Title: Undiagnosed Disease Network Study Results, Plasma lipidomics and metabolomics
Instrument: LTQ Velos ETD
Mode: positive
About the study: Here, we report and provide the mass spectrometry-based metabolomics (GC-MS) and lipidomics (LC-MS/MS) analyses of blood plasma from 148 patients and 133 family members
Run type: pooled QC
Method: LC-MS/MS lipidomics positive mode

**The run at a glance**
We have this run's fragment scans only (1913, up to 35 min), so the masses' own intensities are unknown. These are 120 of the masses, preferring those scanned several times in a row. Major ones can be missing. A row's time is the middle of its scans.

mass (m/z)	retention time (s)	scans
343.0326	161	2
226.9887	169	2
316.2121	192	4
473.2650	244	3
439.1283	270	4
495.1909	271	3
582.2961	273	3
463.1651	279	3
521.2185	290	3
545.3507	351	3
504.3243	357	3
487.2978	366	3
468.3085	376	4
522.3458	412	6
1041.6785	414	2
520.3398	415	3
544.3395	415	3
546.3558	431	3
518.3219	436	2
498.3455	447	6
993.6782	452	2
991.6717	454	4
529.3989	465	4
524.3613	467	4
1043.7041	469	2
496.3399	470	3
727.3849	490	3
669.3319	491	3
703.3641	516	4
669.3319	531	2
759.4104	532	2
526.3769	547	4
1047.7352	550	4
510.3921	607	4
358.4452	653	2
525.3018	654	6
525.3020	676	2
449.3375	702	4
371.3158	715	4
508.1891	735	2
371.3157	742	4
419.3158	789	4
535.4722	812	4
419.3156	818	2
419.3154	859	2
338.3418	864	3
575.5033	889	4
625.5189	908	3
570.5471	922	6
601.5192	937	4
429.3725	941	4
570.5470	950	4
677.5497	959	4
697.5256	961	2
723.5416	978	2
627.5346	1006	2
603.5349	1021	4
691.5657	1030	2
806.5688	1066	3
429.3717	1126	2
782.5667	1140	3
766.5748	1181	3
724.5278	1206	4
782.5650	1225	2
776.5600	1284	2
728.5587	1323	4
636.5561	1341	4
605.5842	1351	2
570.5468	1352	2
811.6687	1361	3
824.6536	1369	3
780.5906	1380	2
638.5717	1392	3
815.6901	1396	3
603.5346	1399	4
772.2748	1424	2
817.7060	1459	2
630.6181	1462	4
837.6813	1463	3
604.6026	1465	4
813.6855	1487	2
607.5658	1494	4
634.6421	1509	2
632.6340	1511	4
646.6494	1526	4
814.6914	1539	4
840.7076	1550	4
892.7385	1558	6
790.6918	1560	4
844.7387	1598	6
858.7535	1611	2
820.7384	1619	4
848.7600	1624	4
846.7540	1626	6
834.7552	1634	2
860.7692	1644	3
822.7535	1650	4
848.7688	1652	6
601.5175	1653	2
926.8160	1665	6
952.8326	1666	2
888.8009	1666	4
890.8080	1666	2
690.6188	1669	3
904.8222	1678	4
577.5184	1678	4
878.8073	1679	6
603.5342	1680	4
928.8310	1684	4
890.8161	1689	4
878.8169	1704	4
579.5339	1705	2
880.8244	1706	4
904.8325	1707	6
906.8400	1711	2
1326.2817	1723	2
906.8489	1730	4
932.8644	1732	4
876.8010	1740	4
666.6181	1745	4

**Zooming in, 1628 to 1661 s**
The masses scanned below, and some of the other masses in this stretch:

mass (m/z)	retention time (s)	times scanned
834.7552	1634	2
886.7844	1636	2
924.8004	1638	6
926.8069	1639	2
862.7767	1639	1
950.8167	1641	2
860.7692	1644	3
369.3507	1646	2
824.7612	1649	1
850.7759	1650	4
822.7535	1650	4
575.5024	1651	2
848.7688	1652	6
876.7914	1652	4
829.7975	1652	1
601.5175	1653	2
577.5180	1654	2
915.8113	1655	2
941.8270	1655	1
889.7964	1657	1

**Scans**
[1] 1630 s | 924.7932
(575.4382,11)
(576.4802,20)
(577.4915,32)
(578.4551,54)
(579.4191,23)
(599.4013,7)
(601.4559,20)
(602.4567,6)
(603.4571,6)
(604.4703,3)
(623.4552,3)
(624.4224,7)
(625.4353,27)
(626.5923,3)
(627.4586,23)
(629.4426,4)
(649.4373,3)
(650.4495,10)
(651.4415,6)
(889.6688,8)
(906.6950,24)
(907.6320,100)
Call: Composition C59H104NO6+; not identified further. What was isolated is the M+2 isotope of that ion.

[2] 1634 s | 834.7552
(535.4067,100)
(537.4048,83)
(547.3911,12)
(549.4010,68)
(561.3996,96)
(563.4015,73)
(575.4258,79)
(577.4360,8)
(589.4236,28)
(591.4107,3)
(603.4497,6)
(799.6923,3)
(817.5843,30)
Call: Composition C52H100NO6+; not identified further. This scan alone may not settle the call. Some main peaks are unassigned, so the spectrum may be mixed.

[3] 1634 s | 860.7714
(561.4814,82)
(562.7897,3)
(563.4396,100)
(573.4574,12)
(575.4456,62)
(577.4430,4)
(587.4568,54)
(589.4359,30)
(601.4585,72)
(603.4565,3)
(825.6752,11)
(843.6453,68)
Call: Tentative composition C54H102NO6+. Some main peaks are unassigned, so the spectrum may be mixed.

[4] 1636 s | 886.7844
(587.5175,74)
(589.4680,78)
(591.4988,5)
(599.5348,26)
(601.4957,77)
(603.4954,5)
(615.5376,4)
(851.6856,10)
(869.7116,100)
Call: Tentative composition C56H104NO6+. Some main peaks are unassigned, so the spectrum may be mixed.

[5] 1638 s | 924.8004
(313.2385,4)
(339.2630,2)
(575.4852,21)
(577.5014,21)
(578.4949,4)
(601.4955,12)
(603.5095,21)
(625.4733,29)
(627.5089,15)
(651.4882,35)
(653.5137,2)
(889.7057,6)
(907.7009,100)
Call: Tentative composition C59H106NO6+. This scan alone may not settle the call. Some main peaks are unassigned, so the spectrum may be mixed.

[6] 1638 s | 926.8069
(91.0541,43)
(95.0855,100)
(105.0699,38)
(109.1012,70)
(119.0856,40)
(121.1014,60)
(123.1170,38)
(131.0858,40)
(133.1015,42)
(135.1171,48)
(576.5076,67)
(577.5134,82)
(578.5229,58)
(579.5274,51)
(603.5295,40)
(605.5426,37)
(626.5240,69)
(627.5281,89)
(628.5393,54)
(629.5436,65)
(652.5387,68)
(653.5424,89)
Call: Tentative composition C59H106NO6+.

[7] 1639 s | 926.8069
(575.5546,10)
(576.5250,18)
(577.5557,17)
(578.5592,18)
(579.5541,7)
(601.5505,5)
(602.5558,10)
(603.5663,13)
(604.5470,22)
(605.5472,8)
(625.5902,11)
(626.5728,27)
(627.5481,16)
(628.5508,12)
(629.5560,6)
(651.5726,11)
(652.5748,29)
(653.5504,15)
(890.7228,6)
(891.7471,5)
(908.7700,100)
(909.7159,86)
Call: Tentative composition C59H106NO6+. What was isolated is the M+2 isotope of that ion. (p = 0.63)

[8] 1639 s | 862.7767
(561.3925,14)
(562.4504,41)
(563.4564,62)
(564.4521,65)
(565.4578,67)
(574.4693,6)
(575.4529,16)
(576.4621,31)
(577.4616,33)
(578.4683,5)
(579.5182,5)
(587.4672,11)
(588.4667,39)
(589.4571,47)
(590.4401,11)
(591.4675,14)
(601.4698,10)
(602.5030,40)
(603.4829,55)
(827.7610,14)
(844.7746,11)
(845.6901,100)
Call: Tentative composition C54H102NO6+. What was isolated is the M+2 isotope of that ion.

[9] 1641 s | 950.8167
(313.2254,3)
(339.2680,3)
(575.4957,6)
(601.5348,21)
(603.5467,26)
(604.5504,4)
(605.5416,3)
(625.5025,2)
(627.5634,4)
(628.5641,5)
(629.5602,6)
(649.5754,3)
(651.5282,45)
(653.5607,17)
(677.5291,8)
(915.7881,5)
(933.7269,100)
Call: Tentative composition C61H108NO6+. This scan alone may not settle the call.

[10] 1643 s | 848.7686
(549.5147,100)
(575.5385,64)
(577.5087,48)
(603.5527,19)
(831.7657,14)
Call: Composition C53H102NO6+; not identified further. (p = 0.97). Likely class: Glycerolipids. This scan alone may not settle the call.
Annotated peaks: 831.7657 = C53H101NO5+•; 577.5087 = C36H67NO4+•; 575.5385 = C38H71O3+

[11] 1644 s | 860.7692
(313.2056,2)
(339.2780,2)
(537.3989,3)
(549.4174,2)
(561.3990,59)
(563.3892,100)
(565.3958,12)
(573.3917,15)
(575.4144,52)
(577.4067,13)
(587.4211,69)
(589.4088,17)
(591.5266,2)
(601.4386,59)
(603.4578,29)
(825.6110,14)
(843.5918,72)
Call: Composition C54H102NO6+; not identified further. This scan alone may not settle the call. Some main peaks are unassigned, so the spectrum may be mixed.

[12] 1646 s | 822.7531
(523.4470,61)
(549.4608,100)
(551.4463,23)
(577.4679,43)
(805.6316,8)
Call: Tentative composition C51H100NO6+. This scan alone may not settle the call. Some main peaks are unassigned, so the spectrum may be mixed.

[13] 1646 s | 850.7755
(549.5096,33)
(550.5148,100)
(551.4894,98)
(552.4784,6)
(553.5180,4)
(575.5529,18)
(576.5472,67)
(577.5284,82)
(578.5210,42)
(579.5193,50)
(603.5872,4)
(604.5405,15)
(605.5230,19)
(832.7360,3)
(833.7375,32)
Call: Tentative composition C53H102NO6+. What was isolated is the M+2 isotope of that ion.

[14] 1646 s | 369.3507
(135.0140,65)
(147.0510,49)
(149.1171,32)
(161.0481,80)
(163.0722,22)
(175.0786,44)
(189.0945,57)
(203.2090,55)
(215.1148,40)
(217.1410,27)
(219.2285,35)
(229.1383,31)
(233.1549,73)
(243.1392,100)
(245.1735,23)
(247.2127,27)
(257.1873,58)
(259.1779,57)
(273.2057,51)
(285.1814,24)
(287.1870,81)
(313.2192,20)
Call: Composition C27H45+; not identified further. This scan alone may not settle the call. Some main peaks are unassigned, so the spectrum may be mixed.

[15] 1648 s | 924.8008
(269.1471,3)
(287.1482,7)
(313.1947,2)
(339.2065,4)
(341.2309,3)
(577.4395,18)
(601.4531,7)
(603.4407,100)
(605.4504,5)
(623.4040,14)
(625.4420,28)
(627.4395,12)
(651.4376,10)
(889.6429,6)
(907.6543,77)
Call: Composition C59H106NO6+; not identified further. This scan alone may not settle the call. Some main peaks are unassigned, so the spectrum may be mixed.

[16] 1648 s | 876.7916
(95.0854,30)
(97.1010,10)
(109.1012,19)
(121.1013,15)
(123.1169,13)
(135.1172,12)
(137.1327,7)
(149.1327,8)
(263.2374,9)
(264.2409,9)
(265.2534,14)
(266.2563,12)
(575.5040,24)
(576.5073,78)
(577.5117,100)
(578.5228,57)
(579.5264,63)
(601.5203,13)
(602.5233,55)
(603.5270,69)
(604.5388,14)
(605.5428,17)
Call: Tentative composition C55H104NO6+. What was isolated is the M+2 isotope of that ion.

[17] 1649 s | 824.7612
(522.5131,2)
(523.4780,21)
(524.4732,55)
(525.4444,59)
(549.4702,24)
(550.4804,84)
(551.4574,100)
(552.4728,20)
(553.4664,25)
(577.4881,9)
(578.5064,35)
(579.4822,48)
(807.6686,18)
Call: Tentative composition C51H100NO6+. What was isolated is the M+2 isotope of that ion.

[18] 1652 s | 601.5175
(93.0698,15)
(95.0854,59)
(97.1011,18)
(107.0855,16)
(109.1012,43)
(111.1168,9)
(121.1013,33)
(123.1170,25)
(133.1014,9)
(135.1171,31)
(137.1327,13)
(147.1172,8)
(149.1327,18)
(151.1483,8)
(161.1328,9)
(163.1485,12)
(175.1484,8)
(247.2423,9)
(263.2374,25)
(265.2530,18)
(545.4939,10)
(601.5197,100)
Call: Likely formula C39H70O5 ([M+H-H2O]+, ion C39H69O4+). (p = 0.85).
Annotated peaks: 601.5197 = C39H69O4+ precursor; 545.4939 = C36H65O3+ (C3H4O lost); 265.2530 = C18H33O+; 263.2374 = C18H31O+; 247.2423 = C18H31+; 175.1484 = C13H19+; 163.1485 = C12H19+; 161.1328 = C12H17+; 151.1483 = C11H19+; 149.1327 = C11H17+; 147.1172 = C11H15+; 137.1327 = C10H17+; 135.1171 = C10H15+; 133.1014 = C10H13+; 123.1170 = C9H15+; 121.1013 = C9H13+; 111.1168 = C8H15+; 109.1012 = C8H13+; 107.0855 = C8H11+; 97.1011 = C7H13+; 95.0854 = C7H11+; 93.0698 = C7H9+

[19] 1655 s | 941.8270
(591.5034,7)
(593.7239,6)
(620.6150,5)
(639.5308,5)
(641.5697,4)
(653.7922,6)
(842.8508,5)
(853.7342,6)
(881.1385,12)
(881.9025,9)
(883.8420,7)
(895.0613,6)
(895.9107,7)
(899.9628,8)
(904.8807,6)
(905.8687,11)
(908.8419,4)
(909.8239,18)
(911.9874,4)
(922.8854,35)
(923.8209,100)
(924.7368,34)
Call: Tentative composition C59H109N2O6+. Another ion of the same compound would help confirm this.

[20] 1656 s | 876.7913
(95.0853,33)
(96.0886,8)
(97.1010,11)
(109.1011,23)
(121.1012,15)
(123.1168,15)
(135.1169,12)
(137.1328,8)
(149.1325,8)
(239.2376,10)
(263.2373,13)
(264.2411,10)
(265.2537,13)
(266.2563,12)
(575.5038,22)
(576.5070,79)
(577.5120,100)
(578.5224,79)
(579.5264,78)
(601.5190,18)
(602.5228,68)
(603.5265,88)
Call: Tentative composition C55H104NO6+. What was isolated is the M+2 isotope of that ion.

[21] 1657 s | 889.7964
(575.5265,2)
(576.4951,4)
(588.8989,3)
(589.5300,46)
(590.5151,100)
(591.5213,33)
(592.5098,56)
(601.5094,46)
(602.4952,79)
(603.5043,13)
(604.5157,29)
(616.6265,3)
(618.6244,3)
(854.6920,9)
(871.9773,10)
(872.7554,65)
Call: Tentative composition C55H105N2O6+. Another ion of the same compound would help confirm this.

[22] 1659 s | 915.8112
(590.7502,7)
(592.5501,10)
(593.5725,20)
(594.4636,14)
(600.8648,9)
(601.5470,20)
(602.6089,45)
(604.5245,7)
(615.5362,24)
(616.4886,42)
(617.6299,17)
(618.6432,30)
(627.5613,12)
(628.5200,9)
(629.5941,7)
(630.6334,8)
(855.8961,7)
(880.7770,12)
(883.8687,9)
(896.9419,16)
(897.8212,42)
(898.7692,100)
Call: Tentative composition C57H107N2O6+. Another ion of the same compound would help confirm this.

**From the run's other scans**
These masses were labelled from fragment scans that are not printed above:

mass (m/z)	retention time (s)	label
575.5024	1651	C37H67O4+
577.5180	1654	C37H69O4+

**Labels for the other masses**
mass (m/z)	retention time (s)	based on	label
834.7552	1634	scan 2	probably C52H100NO6+ (the spectrum may be mixed)
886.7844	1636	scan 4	tentatively C56H104NO6+ (the spectrum may be mixed)
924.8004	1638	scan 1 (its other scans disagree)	perhaps an isotope peak of C59H104NO6+
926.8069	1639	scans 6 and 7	perhaps an isotope peak of C59H106NO6+
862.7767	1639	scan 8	perhaps an isotope peak of C54H102NO6+
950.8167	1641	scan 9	tentatively C61H108NO6+
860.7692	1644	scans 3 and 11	tentatively C54H102NO6+ (the spectrum may be mixed)
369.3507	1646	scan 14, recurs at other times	probably C27H45+ (the spectrum may be mixed) (perhaps background, or a peak's tail)
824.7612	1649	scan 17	perhaps an isotope peak of C51H100NO6+
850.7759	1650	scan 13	perhaps an isotope peak of C53H102NO6+
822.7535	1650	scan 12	tentatively C51H100NO6+ (the spectrum may be mixed)
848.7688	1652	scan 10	probably C53H102NO6+
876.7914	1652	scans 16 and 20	perhaps an isotope peak of C55H104NO6+
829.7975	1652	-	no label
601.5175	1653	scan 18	probably C39H70O5 [M+H-H2O]+
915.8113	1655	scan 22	tentatively C57H107N2O6+
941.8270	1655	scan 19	tentatively C59H109N2O6+
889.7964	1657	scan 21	tentatively C55H105N2O6+